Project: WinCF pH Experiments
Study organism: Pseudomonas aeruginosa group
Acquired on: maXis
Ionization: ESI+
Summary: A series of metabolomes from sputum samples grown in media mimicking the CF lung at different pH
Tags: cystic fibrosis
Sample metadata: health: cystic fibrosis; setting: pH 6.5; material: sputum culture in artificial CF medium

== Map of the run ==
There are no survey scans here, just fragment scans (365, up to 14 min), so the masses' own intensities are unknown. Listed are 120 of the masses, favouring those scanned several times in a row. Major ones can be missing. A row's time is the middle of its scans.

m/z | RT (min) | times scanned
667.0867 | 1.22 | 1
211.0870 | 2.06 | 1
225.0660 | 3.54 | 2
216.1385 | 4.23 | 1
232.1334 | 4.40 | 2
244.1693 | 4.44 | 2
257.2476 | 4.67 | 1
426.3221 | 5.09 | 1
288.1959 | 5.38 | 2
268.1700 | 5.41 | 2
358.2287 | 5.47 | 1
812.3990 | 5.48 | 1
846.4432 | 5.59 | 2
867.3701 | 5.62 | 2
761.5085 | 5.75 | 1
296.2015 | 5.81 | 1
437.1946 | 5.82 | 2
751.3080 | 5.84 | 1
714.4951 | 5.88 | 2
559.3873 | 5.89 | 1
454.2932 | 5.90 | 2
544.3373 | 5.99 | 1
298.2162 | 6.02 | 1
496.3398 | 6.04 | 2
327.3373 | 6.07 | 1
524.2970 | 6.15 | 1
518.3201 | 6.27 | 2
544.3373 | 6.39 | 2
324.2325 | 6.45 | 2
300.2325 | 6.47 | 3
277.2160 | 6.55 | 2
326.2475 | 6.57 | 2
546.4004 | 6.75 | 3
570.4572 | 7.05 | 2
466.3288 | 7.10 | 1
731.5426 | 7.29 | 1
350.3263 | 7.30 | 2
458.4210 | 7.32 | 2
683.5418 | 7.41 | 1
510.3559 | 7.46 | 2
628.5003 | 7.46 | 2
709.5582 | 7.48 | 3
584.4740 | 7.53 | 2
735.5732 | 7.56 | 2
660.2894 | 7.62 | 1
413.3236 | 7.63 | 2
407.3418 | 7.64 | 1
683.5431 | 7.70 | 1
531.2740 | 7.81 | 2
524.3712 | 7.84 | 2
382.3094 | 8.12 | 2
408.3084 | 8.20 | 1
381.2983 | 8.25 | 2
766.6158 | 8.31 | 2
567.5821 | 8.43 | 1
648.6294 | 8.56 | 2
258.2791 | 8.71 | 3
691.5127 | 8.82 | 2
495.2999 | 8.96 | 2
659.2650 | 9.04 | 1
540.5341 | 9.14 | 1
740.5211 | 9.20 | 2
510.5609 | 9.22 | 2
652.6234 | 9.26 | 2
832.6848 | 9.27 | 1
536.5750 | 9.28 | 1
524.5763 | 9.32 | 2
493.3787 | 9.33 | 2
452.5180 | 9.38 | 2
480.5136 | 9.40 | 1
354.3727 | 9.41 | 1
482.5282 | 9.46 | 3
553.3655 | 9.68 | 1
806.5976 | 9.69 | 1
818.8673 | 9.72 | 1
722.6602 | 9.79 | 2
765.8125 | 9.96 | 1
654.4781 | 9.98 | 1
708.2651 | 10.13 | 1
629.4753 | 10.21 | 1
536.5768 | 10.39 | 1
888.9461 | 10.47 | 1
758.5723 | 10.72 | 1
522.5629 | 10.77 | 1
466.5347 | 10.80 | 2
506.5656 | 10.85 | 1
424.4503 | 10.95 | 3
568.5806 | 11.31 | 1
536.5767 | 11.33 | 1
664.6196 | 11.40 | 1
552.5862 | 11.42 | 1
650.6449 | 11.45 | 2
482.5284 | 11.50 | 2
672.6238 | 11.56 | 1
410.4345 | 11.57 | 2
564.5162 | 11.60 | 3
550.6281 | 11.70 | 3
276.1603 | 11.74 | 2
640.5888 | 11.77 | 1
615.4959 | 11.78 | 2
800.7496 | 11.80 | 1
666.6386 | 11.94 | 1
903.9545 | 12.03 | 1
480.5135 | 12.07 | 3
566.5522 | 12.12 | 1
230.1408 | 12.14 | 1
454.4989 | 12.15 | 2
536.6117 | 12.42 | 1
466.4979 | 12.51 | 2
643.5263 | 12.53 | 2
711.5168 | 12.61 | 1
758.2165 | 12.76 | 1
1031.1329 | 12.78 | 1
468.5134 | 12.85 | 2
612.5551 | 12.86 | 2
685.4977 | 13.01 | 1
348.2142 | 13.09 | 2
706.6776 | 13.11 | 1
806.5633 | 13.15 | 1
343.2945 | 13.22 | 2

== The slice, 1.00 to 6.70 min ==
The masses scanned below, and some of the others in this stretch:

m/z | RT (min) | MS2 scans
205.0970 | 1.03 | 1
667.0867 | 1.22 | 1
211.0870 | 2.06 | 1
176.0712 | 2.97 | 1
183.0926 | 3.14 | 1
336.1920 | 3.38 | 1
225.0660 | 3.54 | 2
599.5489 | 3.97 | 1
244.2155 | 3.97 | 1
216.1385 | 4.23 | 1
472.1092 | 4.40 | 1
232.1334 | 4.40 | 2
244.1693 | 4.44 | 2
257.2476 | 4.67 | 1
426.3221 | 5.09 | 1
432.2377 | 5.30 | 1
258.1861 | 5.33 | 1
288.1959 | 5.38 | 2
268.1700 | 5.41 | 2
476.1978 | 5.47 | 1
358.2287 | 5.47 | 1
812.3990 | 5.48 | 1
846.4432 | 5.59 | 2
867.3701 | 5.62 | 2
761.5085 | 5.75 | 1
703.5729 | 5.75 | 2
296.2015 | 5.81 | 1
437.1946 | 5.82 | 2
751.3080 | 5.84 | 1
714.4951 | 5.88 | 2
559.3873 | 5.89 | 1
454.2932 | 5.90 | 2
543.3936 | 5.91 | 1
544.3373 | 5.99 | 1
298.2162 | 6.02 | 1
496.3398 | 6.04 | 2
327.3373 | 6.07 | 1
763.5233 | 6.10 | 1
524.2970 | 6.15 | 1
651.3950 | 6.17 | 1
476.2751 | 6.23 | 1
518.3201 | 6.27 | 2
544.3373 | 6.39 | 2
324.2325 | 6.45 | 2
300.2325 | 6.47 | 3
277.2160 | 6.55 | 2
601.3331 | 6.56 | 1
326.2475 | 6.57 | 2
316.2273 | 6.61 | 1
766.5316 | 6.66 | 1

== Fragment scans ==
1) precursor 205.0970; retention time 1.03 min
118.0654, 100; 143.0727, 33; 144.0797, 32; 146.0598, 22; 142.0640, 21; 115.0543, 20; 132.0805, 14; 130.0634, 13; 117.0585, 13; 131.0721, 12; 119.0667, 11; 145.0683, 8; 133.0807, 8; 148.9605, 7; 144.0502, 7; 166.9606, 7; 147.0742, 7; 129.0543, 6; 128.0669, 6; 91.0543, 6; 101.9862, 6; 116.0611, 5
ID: C11H12N2O2, [M+H]+: Tryptophan or an isomer (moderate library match). NC(Cc1c[nH]c2ccccc12)C(=O)O. Class: Organoheterocyclic compounds / Indoles and derivatives.
Annotated peaks:
- 91.0543: C7H7+
- 115.0543: C9H7+
- 118.0654: C8H8N+
- 131.0721: C9H9N+•
- 132.0805: C9H10N+
- 142.0640: C10H8N+
- 143.0727: C10H9N+•
- 144.0797: C10H10N+
- 146.0598: C9H8NO+

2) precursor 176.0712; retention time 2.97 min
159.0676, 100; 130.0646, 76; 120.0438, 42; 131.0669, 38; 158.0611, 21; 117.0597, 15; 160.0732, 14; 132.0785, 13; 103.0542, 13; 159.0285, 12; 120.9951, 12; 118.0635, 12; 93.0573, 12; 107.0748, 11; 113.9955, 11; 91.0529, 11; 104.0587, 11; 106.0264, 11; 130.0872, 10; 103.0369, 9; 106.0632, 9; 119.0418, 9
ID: C10H10NO2+; most likely C10H9NO2 as [M+H]+. No structure assigned.
Annotated peaks:
- 93.0573: C6H7N+•
- 103.0542: C8H7+
- 120.0438: C7H6NO+
- 130.0646: C9H8N+
- 159.0676: C10H9NO+•

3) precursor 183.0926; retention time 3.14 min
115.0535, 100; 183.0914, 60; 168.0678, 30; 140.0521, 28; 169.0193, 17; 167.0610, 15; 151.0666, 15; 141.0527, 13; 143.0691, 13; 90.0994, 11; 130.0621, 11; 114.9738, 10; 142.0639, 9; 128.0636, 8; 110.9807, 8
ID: C12H11N2+; most likely C12H10N2 as [M+H]+. No structure assigned.
Chance of each structure for C12H10N2 [M+H]+:
- Harman, Cc1nccc2c1[nH]c1ccccc12: 0.43
- Marinoquinoline A, Cc1nc2ccccc2c2cc[nH]c12: 0.06
- Marinoquinoline J, Cn1cc2nccc-2c2ccccc21: 0.05
- not listed: 0.46
Annotated peaks:
- 115.0535: C9H7+
- 142.0639: C10H8N+
- 167.0610: C11H7N2+
- 168.0678: C11H8N2+•
- 183.0914: C12H11N2+ precursor

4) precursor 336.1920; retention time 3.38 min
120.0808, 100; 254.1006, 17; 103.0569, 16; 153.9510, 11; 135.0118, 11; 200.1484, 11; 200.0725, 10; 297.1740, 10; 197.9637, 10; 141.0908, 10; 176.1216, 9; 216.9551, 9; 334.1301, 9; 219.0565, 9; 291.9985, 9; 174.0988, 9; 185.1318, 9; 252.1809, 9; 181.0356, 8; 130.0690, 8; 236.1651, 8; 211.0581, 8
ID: C17H26N3O4+; most likely C17H25N3O4 as [M+H]+. No structure assigned.
Annotated peaks:
- 120.0808: C8H10N+
- 141.0908: C8H13O2+
- 185.1318: C14H17+
- 236.1651: C14H22NO2+

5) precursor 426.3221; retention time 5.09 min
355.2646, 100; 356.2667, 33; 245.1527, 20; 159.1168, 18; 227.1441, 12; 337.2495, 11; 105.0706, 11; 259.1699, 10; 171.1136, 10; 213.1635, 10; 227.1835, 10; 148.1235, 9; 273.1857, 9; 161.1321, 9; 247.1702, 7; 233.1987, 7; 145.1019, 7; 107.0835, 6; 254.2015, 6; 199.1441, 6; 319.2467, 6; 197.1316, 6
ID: [M+NH4]+ of C24H40O5: cholic acid, CC(CCC(=O)O)C1CCC2C3C(O)CC4CC(O)CCC4(C)C3CC(O)C12C, or an isomer much like it. Likely class: Steroids and steroid derivatives.
Chance of each structure for C24H40O5 [M+NH4]+:
- cholic acid, CC(CCC(=O)O)C1CCC2C3C(O)CC4CC(O)CCC4(C)C3CC(O)C12C: 0.33
- CC(CCC(=O)O)C1C(O)CC2C3C(O)CC4CCCCC4(C)C3CC(O)C21C: 0.06
- CC(CCC(=O)O)C1CC(O)C2C3CCC4CC(O)CCC4(C)C3C(O)CC12C: 0.06
- avicholic acid, CC(CCC(=O)O)C1C(O)CC2C3C(O)CC4CC(O)CCC4(C)C3CCC21C: 0.05
- CC(CCC(=O)O)C1CCC2C3C(O)CC4CC(O)CCC4(C)C3C(O)CC12C: 0.03
- not listed: 0.47
Annotated peaks:
- 105.0706: C8H9+
- 145.1019: C11H13+
- 159.1168: C12H15+
- 161.1321: C12H17+
- 197.1316: C15H17+
- 213.1635: C16H21+
- 227.1441: C16H19O+
- 319.2467: C17H35O5+
- 355.2646: C24H35O2+

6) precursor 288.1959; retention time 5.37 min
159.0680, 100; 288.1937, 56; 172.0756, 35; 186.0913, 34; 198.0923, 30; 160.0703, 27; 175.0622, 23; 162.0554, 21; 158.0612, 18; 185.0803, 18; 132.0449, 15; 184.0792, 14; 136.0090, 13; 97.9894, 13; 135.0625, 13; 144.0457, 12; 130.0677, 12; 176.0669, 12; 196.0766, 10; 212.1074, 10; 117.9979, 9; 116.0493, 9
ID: Composition C18H26NO2+; not identified further.
Annotated peaks:
- 116.0493: C8H6N+
- 132.0449: C8H6NO+
- 159.0680: C10H9NO+•
- 162.0554: C9H8NO2+
- 172.0756: C11H10NO+
- 175.0622: C10H9NO2+•
- 186.0913: C12H12NO+
- 288.1937: C18H26NO2+ precursor

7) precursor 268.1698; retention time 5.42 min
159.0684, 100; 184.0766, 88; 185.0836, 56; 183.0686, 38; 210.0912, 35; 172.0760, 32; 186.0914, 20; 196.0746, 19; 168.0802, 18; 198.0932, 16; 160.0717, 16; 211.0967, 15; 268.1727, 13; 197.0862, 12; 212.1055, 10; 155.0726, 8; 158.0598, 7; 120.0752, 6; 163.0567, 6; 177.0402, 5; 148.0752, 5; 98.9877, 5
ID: Best formula C18H21NO as [M+H]+; not identified further.
Annotated peaks:
- 148.0752: C9H10NO+
- 158.0598: C10H8NO+
- 159.0684: C10H9NO+•
- 168.0802: C12H10N+
- 172.0760: C11H10NO+
- 183.0686: C12H9NO+•
- 184.0766: C12H10NO+
- 185.0836: C12H11NO+•
- 186.0914: C12H12NO+
- 196.0746: C13H10NO+
- 210.0912: C14H12NO+
- 212.1055: C14H14NO+

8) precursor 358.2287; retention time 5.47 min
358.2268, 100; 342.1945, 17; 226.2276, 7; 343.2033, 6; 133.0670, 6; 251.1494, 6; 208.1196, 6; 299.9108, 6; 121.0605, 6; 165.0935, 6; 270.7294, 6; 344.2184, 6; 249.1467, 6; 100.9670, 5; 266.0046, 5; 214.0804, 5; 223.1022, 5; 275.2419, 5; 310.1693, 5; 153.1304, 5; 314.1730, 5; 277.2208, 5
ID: [M]+ of C24H28N3, probably CNc1ccc(C(=C2C=CC(=[N+](C)C)C=C2)c2ccc(N(C)C)cc2)cc1.

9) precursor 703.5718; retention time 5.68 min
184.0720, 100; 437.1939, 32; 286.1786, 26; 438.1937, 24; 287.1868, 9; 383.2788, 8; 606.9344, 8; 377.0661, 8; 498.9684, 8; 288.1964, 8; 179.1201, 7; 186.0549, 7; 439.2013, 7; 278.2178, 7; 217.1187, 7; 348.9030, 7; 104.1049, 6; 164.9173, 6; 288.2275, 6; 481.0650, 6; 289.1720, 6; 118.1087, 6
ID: Lipid: SM 34:1;O2 (C39H79N2O6P, [M+H]+).
Annotated peaks:
- 184.0720: C5H15NO4P+
- 186.0549: C11H8NO2+
- 288.1964: C18H26NO2+

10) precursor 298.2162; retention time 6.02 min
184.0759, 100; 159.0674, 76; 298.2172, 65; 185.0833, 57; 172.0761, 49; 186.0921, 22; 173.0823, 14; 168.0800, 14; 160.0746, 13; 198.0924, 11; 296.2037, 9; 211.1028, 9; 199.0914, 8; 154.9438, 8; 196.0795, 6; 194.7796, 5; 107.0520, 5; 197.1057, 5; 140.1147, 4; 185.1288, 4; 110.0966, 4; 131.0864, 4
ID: Level 4: C20H27NO | [M+H]+.
Annotated peaks:
- 110.0966: C7H12N+
- 131.0864: C10H11+
- 159.0674: C10H9NO+•
- 160.0746: C10H10NO+
- 168.0800: C12H10N+
- 172.0761: C11H10NO+
- 184.0759: C12H10NO+
- 185.0833: C12H11NO+•
- 186.0921: C12H12NO+
- 198.0924: C13H12NO+
- 298.2172: C20H28NO+ precursor

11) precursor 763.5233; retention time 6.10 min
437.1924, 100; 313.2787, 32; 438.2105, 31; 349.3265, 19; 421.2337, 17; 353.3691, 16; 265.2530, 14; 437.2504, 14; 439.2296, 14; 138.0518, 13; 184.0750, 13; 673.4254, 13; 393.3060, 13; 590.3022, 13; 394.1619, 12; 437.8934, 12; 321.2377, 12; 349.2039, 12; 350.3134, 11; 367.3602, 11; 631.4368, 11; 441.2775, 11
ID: Tentatively the lipid PS 33:2 (C39H72NO10P, [M+NH4]+).
Annotated peaks:
- 184.0750: C12H10NO+
- 265.2530: C18H33O+
- 321.2377: C15H33N2O5+
- 421.2337: C20H38O7P+
- 437.1924: C19H34O9P+

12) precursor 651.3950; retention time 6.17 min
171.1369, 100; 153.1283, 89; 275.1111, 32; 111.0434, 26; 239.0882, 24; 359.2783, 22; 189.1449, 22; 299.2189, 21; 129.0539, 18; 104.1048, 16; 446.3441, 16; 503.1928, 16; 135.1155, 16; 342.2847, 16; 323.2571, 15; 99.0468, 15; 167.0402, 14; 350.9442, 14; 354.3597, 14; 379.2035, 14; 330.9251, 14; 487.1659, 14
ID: Composition C32H59O13+; not identified further.

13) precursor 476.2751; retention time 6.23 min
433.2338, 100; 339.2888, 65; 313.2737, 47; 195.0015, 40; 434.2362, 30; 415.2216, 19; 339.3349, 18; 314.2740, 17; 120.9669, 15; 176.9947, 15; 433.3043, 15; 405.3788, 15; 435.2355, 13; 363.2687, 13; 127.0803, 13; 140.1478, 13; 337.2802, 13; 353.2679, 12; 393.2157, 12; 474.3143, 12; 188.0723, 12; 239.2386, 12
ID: Probably LPE 16:0, C21H44NO7P, as [M+Na]+.
Annotated peaks:
- 195.0015: C3H9NaO6P+
- 313.2737: C19H37O3+
- 339.2888: C19H40NaO3+
- 415.2216: C19H37NaO6P+
- 433.2338: C19H39NaO7P+

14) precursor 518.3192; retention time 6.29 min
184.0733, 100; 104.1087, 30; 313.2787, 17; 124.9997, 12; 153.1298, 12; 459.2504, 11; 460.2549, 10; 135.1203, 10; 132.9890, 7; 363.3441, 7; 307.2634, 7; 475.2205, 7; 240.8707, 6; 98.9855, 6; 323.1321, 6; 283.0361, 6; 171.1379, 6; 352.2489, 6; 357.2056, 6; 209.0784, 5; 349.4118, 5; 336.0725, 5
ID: Composition C24H50NNaO7P+; not identified further. Likely class: Glycerophospholipids. This scan alone may not settle the call.
Annotated peaks:
- 171.1379: C10H19O2+
- 307.2634: C20H35O2+
- 357.2056: C15H34O7P+
- 459.2504: C21H41NaO7P+

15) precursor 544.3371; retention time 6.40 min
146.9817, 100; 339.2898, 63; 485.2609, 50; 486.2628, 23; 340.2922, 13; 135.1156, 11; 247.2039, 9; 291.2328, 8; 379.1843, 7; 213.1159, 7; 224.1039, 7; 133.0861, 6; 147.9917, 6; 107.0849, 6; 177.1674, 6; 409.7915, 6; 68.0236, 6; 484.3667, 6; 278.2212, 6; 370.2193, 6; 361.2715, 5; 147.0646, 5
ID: Tentatively the lipid LPC 18:1 (C26H52NO7P, [M+Na]+).
Annotated peaks:
- 107.0849: C8H11+
- 135.1156: C10H15+
- 146.9817: C2H5NaO4P+
- 147.0646: C6H11O4+
- 291.2328: C19H31O2+
- 339.2898: C21H39O3+
- 379.1843: C15H33NaO7P+
- 485.2609: C23H43NaO7P+

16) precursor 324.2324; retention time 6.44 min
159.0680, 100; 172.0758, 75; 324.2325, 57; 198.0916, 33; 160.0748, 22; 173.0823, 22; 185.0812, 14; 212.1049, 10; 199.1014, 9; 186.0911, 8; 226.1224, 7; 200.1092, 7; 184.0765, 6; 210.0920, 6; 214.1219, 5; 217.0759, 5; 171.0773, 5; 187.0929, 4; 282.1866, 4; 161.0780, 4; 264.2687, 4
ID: Tentative composition C22H30NO+.
Annotated peaks:
- 159.0680: C10H9NO+•
- 160.0748: C10H10NO+
- 172.0758: C11H10NO+
- 173.0823: C11H11NO+•
- 184.0765: C12H10NO+
- 186.0911: C12H12NO+
- 198.0916: C13H12NO+
- 210.0920: C14H12NO+
- 214.1219: C14H16NO+
- 226.1224: C15H16NO+
- 282.1866: C19H24NO+
- 324.2325: C22H30NO+ precursor

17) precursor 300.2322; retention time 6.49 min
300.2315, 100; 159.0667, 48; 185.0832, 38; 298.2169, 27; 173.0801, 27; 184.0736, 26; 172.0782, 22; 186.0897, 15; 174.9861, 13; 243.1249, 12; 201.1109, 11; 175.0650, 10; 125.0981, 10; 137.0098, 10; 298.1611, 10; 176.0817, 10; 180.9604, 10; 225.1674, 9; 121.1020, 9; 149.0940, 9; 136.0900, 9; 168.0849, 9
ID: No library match. Tentative formulas, best first: C20H30NO+ 0.25. By mass alone: 121.1020 C9H13+.

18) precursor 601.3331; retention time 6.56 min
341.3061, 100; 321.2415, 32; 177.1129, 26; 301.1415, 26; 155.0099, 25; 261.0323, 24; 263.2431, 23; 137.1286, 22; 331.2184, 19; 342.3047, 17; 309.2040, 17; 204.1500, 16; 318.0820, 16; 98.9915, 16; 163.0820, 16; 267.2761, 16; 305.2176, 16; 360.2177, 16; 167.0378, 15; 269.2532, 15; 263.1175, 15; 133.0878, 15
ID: Tentative composition C27H54O12P+. This scan alone may not settle the call.

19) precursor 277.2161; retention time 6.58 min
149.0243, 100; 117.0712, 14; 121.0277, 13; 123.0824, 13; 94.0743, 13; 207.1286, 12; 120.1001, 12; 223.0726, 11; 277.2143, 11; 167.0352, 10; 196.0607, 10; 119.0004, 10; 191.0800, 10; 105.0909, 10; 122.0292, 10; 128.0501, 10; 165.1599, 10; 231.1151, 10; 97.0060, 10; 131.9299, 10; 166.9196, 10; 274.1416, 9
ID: Tentative composition C18H29O2+. Much of the strong signal is not assigned to this ion.

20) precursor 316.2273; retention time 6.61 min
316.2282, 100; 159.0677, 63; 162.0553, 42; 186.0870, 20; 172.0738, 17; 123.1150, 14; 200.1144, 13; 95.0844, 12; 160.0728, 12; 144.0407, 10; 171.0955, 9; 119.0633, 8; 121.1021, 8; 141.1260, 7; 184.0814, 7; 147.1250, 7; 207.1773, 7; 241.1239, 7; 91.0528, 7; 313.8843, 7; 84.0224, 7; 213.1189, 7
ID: C20H30NO2+; most likely C20H29NO2 as [M+H]+. No structure assigned.

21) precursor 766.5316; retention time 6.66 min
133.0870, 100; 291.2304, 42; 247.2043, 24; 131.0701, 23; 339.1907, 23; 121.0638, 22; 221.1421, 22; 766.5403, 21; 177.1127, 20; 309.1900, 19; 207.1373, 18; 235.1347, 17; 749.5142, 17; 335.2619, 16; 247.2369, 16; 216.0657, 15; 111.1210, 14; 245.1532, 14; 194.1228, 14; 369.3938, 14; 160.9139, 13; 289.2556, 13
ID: Tentative composition C39H76NO13+.

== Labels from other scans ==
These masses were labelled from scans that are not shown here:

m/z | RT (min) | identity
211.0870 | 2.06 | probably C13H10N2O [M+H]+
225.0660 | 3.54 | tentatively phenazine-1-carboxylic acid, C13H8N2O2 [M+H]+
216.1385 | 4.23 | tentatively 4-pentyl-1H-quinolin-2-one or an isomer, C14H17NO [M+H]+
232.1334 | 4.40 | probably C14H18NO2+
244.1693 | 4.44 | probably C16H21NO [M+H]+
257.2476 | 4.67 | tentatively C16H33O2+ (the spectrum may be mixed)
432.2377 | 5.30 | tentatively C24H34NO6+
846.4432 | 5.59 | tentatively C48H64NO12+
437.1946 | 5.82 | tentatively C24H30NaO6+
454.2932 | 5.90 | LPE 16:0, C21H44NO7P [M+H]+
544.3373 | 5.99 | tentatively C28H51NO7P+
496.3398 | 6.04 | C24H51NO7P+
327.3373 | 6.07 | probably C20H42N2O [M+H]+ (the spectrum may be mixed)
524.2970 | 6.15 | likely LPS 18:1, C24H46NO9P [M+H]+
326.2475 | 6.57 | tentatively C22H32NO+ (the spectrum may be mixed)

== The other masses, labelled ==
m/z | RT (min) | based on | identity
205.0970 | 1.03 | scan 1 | tentatively Tryptophan or an isomer, C11H12N2O2 [M+H]+
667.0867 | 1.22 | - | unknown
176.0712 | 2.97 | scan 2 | probably C10H9NO2 [M+H]+
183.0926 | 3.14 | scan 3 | probably C12H10N2 [M+H]+
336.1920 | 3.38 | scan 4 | probably C17H25N3O4 [M+H]+
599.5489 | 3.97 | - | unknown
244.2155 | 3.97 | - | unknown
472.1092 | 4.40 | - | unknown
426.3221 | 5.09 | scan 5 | cholic acid or an isomer, C24H40O5 [M+NH4]+
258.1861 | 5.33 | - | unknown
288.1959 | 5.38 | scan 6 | C18H26NO2+
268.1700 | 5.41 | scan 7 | probably C18H21NO [M+H]+
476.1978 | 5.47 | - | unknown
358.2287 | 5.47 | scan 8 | likely CNc1ccc(C(=C2C=CC(=[N+](C)C)C=C2)c2ccc(N(C)C)cc2)cc1, C24H28N3 [M]+, usually a lab contaminant
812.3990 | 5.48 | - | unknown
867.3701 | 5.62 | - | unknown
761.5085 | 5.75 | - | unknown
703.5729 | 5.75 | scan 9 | SM 34:1;O2, C39H79N2O6P [M+H]+
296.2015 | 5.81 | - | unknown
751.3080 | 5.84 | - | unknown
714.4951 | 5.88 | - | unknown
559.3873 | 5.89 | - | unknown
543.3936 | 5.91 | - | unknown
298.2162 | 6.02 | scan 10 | probably C20H27NO [M+H]+
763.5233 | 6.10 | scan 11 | tentatively PS 33:2, C39H72NO10P [M+NH4]+
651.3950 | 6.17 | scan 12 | probably C32H59O13+
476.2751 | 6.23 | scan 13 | likely LPE 16:0, C21H44NO7P [M+Na]+
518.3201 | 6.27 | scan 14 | probably C24H50NNaO7P+
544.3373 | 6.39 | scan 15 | tentatively LPC 18:1, C26H52NO7P [M+Na]+
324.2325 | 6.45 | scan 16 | tentatively C22H30NO+
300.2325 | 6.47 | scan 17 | unknown
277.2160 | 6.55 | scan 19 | tentatively C18H29O2+ (the spectrum may be mixed)
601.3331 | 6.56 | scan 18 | tentatively C27H54O12P+
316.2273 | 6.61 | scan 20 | probably C20H29NO2 [M+H]+
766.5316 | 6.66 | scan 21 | tentatively C39H76NO13+